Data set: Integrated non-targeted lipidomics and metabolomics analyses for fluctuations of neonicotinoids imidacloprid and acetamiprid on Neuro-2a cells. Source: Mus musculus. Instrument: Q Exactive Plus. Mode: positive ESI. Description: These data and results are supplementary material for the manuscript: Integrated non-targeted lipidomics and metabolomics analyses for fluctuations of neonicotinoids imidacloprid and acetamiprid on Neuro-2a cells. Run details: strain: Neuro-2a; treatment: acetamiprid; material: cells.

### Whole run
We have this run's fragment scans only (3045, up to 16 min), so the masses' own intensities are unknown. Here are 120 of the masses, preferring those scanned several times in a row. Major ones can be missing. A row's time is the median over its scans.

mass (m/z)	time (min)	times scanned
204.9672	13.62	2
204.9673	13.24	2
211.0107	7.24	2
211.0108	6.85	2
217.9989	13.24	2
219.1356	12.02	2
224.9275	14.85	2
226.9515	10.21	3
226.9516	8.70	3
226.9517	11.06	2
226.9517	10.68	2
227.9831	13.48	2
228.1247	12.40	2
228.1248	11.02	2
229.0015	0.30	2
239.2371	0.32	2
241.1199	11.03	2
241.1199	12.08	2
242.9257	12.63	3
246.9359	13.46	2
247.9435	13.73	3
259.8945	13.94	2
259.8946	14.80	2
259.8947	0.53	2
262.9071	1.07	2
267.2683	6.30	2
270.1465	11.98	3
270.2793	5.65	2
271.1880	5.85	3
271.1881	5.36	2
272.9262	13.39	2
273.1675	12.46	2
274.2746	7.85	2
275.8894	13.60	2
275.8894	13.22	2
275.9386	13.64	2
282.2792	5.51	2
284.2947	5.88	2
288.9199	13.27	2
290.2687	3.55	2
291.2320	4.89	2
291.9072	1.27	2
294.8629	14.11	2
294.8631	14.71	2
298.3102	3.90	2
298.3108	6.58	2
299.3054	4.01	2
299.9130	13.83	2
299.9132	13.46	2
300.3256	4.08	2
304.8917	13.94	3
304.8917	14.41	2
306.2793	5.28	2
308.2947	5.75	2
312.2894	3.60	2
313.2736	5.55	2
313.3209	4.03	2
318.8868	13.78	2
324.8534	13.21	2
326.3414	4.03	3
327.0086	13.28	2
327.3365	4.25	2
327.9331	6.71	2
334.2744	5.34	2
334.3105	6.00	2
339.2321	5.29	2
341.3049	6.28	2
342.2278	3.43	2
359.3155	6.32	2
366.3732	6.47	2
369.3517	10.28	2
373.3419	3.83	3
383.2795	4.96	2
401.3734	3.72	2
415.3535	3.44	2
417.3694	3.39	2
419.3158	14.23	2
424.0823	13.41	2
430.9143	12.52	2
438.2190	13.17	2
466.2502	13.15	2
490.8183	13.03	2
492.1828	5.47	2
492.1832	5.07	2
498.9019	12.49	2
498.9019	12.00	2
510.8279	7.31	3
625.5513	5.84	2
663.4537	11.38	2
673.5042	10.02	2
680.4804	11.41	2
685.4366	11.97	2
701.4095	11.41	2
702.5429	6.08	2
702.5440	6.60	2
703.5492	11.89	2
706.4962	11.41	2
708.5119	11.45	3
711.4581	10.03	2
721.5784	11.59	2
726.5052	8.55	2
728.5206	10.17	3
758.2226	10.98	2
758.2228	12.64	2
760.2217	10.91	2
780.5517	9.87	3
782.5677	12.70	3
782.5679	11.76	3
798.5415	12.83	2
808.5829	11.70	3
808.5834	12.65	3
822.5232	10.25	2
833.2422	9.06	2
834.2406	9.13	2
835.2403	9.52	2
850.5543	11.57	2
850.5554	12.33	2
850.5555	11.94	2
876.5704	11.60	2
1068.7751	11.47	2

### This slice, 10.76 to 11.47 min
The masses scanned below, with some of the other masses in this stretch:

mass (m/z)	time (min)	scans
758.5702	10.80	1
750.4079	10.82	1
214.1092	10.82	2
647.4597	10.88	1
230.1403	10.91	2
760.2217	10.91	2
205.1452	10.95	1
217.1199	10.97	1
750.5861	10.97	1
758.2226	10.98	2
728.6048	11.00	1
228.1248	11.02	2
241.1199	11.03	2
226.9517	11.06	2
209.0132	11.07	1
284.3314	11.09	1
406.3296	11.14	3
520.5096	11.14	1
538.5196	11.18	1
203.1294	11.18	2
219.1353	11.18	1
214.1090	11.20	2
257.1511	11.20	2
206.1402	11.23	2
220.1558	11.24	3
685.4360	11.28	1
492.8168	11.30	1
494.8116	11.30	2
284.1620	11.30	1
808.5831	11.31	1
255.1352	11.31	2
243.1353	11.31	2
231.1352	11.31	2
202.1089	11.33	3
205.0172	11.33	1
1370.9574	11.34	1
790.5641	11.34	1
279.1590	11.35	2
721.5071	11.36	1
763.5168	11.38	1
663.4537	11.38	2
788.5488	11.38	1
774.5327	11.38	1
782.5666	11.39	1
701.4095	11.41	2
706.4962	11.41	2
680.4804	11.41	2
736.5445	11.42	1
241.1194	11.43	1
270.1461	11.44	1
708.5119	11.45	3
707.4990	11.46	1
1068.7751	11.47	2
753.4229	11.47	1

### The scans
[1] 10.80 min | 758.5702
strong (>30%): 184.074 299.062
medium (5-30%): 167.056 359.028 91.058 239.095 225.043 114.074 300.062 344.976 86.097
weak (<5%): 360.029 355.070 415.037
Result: Level 3: PC 34:2 | C42H80NO8P | [M+H]+. Sum composition; the individual chains are not resolved.
Assigned peaks:
86.097 = C5H12N+
184.074 = C5H15NO4P+
239.095 = C15H13NO2+•

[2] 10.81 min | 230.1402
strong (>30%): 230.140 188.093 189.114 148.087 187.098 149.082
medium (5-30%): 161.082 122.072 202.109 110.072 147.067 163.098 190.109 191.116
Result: Tentative composition C12H16N5+. Another ion of the same compound would help confirm this. (p = 0.73).
Assigned peaks:
110.072 = C5H8N3+
122.072 = C6H8N3+
147.067 = C7H7N4+
148.087 = C8H10N3+
149.082 = C7H9N4+
161.082 = C8H9N4+
163.098 = C8H11N4+
187.098 = C10H11N4+
188.093 = C9H10N5+
189.114 = C10H13N4+
190.109 = C9H12N5+
191.116 = C9H13N5+•
202.109 = C10H12N5+
230.140 = C12H16N5+ precursor

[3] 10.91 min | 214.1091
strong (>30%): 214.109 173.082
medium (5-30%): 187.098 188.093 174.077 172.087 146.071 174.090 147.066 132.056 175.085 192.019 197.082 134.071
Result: Tentative composition C11H12N5+. Another ion of the same compound would help confirm this. (p = 0.60).
Assigned peaks:
132.056 = C7H6N3+
134.071 = C7H8N3+
146.071 = C8H8N3+
147.066 = C7H7N4+
172.087 = C10H10N3+
173.082 = C9H9N4+
174.077 = C8H8N5+
174.090 = C9H10N4+•
175.085 = C8H9N5+•
187.098 = C10H11N4+
188.093 = C9H10N5+
197.082 = C11H9N4+
214.109 = C11H12N5+ precursor

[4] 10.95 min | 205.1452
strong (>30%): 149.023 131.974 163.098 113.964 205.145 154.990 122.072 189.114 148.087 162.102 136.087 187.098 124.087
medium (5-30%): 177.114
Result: Precursor loses C2H4 to 177.114, C3H6 to 163.098. Fragments with one fitting formula: 148.087 C8H10N3+, 136.087 C7H10N3+, 124.087 C6H10N3+, 122.072 C6H8N3+.

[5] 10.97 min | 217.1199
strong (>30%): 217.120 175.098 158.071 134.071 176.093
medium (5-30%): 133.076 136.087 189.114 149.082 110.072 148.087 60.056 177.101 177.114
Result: Tentative composition C10H13N6+. A better scan would help confirm this. (p = 0.88).
Assigned peaks:
110.072 = C5H8N3+
133.076 = C8H9N2+
134.071 = C7H8N3+
136.087 = C7H10N3+
148.087 = C8H10N3+
149.082 = C7H9N4+
158.071 = C9H8N3+
175.098 = C9H11N4+
176.093 = C8H10N5+
177.101 = C8H11N5+•
217.120 = C10H13N6+ precursor

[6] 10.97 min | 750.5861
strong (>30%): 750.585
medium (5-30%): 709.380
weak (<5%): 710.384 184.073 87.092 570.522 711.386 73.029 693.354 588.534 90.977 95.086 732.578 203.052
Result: Composition C42H81NNaO8+; not identified further. Another ion of the same compound would help confirm this.

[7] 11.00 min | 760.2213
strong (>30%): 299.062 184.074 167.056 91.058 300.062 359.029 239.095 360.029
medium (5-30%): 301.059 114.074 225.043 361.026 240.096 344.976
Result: Likely siloxane background ion. (p = 0.95)

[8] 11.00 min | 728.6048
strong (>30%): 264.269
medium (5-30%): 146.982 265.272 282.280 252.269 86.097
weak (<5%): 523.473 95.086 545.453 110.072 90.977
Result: Lipid: HexCer 18:1;O2/18:0 (C42H81NO8, [M+H]+).
Assigned peaks:
252.269 = C17H34N+
264.269 = C18H34N+
282.280 = C18H36NO+

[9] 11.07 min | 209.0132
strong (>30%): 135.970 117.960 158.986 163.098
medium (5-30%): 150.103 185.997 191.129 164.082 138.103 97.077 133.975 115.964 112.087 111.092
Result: Unknown.

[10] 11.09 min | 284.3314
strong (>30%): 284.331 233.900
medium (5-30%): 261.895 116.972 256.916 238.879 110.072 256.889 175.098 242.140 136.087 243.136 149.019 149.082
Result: Unknown.

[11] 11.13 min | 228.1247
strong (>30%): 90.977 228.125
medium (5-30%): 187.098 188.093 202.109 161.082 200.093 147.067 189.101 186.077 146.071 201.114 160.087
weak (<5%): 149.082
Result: Fragments with one fitting formula: 160.087 C9H10N3+, 146.071 C8H8N3+.

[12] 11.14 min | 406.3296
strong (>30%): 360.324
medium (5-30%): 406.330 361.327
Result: Tentative composition C23H45NNaO3+. A better scan would help confirm this. (p = 0.90).
Chance of each structure for C23H45NO3 [M+Na]+:
0.21 Serinolamide A, CCCCCCCCCCCCCC=CCCC(=O)N(C)C(CO)COC
0.03 11-(dodecanoylamino)undecanoic acid, CCCCCCCCCCCC(=O)NCCCCCCCCCCC(=O)O
0.76 other
Assigned peaks:
360.324 = C22H43NNaO+
406.330 = C23H45NNaO3+ precursor

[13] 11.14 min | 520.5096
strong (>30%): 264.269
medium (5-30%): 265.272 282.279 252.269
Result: Level 3: Cer 18:1;O2/16:0 | C34H67NO3 | [M+H-H2O]+.
Assigned peaks:
252.269 = C17H34N+
264.269 = C18H34N+
282.279 = C18H36NO+

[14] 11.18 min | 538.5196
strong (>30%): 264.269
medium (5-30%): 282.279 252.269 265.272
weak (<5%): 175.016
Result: Cer 18:1;O2/16:0, C34H67NO3, [M+H]+; ceramide by its class-specific fragments. Double-bond positions are not determined.
Assigned peaks:
252.269 = C17H34N+
264.269 = C18H34N+
282.279 = C18H36NO+

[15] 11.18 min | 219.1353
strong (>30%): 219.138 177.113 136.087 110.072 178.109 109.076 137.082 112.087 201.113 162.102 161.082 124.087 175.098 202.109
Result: Possibly a dimer of the ion at 110.072. Precursor loses NH3 to 202.109. Tentative formulas, best first: C10H15N6+, score 0.61. Under C10H15N6+: fragment formulas: 202.109 C10H12N5+, 178.109 C8H12N5+, 175.098 C9H11N4+, 162.102 C9H12N3+, 161.082 C8H9N4+, 137.082 C6H9N4+, 136.087 C7H10N3+, 124.087 C6H10N3+, 112.087 C5H10N3+, 110.072 C5H8N3+, 109.076 C6H9N2+.

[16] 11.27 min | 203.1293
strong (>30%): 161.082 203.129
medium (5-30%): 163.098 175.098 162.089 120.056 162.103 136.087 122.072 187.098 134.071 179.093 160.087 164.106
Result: Tentative composition C11H15N4+. This spectrum alone may not be enough to confirm it. (p = 0.81).
Assigned peaks:
120.056 = C6H6N3+
122.072 = C6H8N3+
134.071 = C7H8N3+
136.087 = C7H10N3+
160.087 = C9H10N3+
161.082 = C8H9N4+
162.103 = C9H12N3+
163.098 = C8H11N4+
164.106 = C8H12N4+•
175.098 = C9H11N4+
187.098 = C10H11N4+
203.129 = C11H15N4+ precursor

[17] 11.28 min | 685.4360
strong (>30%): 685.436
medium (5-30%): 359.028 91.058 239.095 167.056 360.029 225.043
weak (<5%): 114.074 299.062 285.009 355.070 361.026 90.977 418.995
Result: Composition C42H63NaO4P+; not identified further. Another ion of the same compound would help confirm this.

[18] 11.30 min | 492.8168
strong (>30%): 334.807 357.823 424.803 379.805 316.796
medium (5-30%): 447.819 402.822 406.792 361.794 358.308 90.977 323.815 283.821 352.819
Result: Likely inorganic or metal-containing ion. (p = 0.80)

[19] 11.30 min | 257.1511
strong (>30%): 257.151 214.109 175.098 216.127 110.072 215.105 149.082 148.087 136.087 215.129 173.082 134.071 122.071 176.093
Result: Tentative composition C13H17N6+. Another ion of the same compound would help confirm this. (p = 0.83).
Assigned peaks:
110.072 = C5H8N3+
122.071 = C6H8N3+
134.071 = C7H8N3+
136.087 = C7H10N3+
148.087 = C8H10N3+
149.082 = C7H9N4+
173.082 = C9H9N4+
175.098 = C9H11N4+
176.093 = C8H10N5+
214.109 = C11H12N5+
215.105 = C10H11N6+
215.129 = C12H15N4+
257.151 = C13H17N6+ precursor

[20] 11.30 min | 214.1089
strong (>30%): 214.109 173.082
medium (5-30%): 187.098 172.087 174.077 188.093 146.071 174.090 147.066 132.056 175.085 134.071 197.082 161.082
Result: Tentative composition C11H12N5+. This spectrum alone may not be enough to confirm it. (p = 0.83).
Assigned peaks:
132.056 = C7H6N3+
134.071 = C7H8N3+
146.071 = C8H8N3+
147.066 = C7H7N4+
161.082 = C8H9N4+
172.087 = C10H10N3+
173.082 = C9H9N4+
174.077 = C8H8N5+
174.090 = C9H10N4+•
175.085 = C8H9N5+•
187.098 = C10H11N4+
188.093 = C9H10N5+
197.082 = C11H9N4+
214.109 = C11H12N5+ precursor

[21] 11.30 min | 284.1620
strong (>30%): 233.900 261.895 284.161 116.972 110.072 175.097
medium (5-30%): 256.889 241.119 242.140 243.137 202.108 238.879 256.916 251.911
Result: Fragments with one fitting formula: 110.072 C5H8N3+. Often a marker: 110.072 (histidine immonium); isomers are possible.

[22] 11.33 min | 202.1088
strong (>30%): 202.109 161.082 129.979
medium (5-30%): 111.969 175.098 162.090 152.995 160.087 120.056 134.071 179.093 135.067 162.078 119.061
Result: Composition C10H12N5+; not identified further. A better scan would help confirm this. (p = 0.97).
Assigned peaks:
119.061 = C7H7N2+
120.056 = C6H6N3+
134.071 = C7H8N3+
135.067 = C6H7N4+
160.087 = C9H10N3+
161.082 = C8H9N4+
162.078 = C7H8N5+
162.090 = C8H10N4+•
175.098 = C9H11N4+
202.109 = C10H12N5+ precursor

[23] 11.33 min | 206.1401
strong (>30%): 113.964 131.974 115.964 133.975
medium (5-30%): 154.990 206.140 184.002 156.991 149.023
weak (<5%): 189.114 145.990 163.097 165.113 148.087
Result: Tentative composition C10H16N5+. This spectrum alone may not be enough to confirm it. Some main peaks are unassigned, so the spectrum may be mixed.

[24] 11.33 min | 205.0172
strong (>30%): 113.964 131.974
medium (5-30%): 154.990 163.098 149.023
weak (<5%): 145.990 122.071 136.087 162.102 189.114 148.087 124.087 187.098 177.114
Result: Reads as iron adduct ion (FeC7H9N4+). (p = 0.77)

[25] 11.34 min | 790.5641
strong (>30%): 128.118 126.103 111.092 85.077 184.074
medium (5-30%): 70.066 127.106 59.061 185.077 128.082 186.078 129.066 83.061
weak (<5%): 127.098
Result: Fragments with one fitting formula: 129.066 C5H9N2O2+, 128.118 C6H14N3+, 128.082 C5H10N3O+, 126.103 C6H12N3+, 111.092 C6H11N2+, 85.077 C4H9N2+, 83.061 C4H7N2+, 70.066 C4H8N+, 59.061 C2H7N2+.

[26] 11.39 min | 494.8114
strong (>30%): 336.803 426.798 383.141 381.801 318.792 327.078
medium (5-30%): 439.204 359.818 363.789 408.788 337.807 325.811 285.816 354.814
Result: Likely inorganic or metal-containing ion. (p = 0.80)

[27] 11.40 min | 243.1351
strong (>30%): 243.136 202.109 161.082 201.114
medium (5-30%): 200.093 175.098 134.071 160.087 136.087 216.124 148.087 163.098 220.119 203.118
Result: Composition C12H15N6+; not identified further. Another ion of the same compound would help confirm this. (p = 0.97).
Assigned peaks:
134.071 = C7H8N3+
136.087 = C7H10N3+
148.087 = C8H10N3+
160.087 = C9H10N3+
161.082 = C8H9N4+
163.098 = C8H11N4+
175.098 = C9H11N4+
200.093 = C10H10N5+
201.114 = C11H13N4+
202.109 = C10H12N5+
203.118 = C10H13N5+•
216.124 = C11H14N5+
243.136 = C12H15N6+ precursor

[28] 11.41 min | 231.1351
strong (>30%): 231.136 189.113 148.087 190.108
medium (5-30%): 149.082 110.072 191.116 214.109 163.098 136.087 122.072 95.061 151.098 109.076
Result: Tentative composition C11H15N6+. (p = 0.57).
Assigned peaks:
95.061 = C5H7N2+
109.076 = C6H9N2+
110.072 = C5H8N3+
122.072 = C6H8N3+
136.087 = C7H10N3+
148.087 = C8H10N3+
149.082 = C7H9N4+
151.098 = C7H11N4+
163.098 = C8H11N4+
189.113 = C10H13N4+
214.109 = C11H12N5+
231.136 = C11H15N6+ precursor

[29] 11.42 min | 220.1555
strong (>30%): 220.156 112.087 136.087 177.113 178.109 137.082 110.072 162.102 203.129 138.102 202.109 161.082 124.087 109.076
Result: Tentative composition C11H18N5+. (p = 0.52).
Assigned peaks:
109.076 = C6H9N2+
110.072 = C5H8N3+
112.087 = C5H10N3+
124.087 = C6H10N3+
136.087 = C7H10N3+
137.082 = C6H9N4+
138.102 = C7H12N3+
161.082 = C8H9N4+
162.102 = C9H12N3+
178.109 = C8H12N5+
203.129 = C11H15N4+
220.156 = C11H18N5+ precursor

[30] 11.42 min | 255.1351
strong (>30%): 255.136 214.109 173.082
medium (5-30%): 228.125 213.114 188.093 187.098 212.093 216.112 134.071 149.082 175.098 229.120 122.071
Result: Precursor loses HCN to 228.125. Tentative formulas, best first: C13H15N6+, score 0.66. Top candidate: [M+H]+ of C13H14N6. Under C13H15N6+: assigned ions: 229.120 C11H13N6+, 228.125 C12H14N5+, 214.109 C11H12N5+, 213.114 C12H13N4+, 212.093 C11H10N5+, 187.098 C10H11N4+, 175.098 C9H11N4+, 173.082 C9H9N4+, 149.082 C7H9N4+, 134.071 C7H8N3+, 122.071 C6H8N3+.

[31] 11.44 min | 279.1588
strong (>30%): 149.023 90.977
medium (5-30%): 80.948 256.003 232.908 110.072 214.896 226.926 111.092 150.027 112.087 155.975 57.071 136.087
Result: Tentative composition C16H23O4+.

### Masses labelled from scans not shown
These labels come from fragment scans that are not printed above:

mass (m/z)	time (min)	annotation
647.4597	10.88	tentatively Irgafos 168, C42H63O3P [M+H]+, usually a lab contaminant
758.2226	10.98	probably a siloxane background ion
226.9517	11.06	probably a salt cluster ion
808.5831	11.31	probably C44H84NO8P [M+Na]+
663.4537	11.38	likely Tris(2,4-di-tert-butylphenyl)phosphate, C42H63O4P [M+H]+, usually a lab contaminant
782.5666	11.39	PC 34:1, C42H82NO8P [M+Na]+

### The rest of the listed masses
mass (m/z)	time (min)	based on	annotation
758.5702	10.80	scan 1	PC 34:2, C42H80NO8P [M+H]+
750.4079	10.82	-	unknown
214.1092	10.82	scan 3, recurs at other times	tentatively C11H12N5+ (perhaps background, or a peak's tail)
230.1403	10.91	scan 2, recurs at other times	tentatively C12H16N5+ (perhaps background, or a peak's tail)
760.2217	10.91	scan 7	probably a siloxane background ion
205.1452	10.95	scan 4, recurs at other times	unknown (perhaps background, or a peak's tail)
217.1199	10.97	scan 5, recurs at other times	tentatively C10H13N6+ (perhaps background, or a peak's tail)
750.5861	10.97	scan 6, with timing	probably [M+Na]+ of the molecule that gives 728.6048 (HexCer 18:1;O2/18:0)
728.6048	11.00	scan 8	HexCer 18:1;O2/18:0, C42H81NO8 [M+H]+
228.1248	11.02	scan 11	unknown
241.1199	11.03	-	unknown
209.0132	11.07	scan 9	unknown
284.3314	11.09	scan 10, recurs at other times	unknown (perhaps background, or a peak's tail)
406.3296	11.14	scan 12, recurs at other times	tentatively C23H45NNaO3+ (perhaps background, or a peak's tail)
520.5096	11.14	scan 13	Cer 18:1;O2/16:0, C34H67NO3 [M+H-H2O]+
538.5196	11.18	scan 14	Cer 18:1;O2/16:0, C34H67NO3 [M+H]+
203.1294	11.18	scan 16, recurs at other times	tentatively C11H15N4+ (perhaps background, or a peak's tail)
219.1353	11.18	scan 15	unknown
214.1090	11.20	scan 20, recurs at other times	tentatively C11H12N5+ (perhaps background, or a peak's tail)
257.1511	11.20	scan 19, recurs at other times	tentatively C13H17N6+ (perhaps background, or a peak's tail)
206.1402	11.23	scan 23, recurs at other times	tentatively C10H16N5+ (the spectrum may be mixed) (perhaps background, or a peak's tail)
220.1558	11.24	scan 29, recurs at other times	tentatively C11H18N5+ (perhaps background, or a peak's tail)
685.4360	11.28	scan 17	probably C42H63NaO4P+
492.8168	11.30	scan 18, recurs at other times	probably an inorganic or metal-containing ion (perhaps background, or a peak's tail)
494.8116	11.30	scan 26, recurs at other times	probably an inorganic or metal-containing ion (perhaps background, or a peak's tail)
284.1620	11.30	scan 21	unknown
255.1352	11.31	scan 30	unknown
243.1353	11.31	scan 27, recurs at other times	probably C12H15N6+ (perhaps background, or a peak's tail)
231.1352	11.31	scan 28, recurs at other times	tentatively C11H15N6+ (perhaps background, or a peak's tail)
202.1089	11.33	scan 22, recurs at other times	probably C10H12N5+ (perhaps background, or a peak's tail)
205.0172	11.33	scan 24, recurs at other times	probably an iron adduct ion (perhaps background, or a peak's tail)
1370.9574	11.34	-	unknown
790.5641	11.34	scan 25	unknown
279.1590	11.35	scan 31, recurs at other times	tentatively C16H23O4+ (perhaps background, or a peak's tail)
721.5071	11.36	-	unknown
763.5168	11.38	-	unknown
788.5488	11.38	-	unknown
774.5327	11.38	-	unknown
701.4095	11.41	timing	probably [M+K]+ of the molecule that gives 663.4537 (likely Tris(2,4-di-tert-butylphenyl)phosphate), usually a lab contaminant
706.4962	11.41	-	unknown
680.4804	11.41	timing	probably [M+NH4]+ of the molecule that gives 663.4537 (likely Tris(2,4-di-tert-butylphenyl)phosphate), usually a lab contaminant
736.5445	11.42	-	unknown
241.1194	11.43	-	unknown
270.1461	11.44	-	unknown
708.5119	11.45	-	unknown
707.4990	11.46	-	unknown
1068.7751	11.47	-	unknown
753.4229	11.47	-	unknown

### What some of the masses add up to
- At 11.00 min, 2 masses probably come from one molecule, HexCer 18:1;O2/18:0 (C42H81NO8): 728.6048 [M+H]+ and 750.5861 [M+Na]+.
- At 11.38 min, 3 masses probably come from one molecule, likely Tris(2,4-di-tert-butylphenyl)phosphate (C42H63O4P), usually a lab contaminant: 663.4537 [M+H]+, 680.4804 [M+NH4]+ and 701.4095 [M+K]+.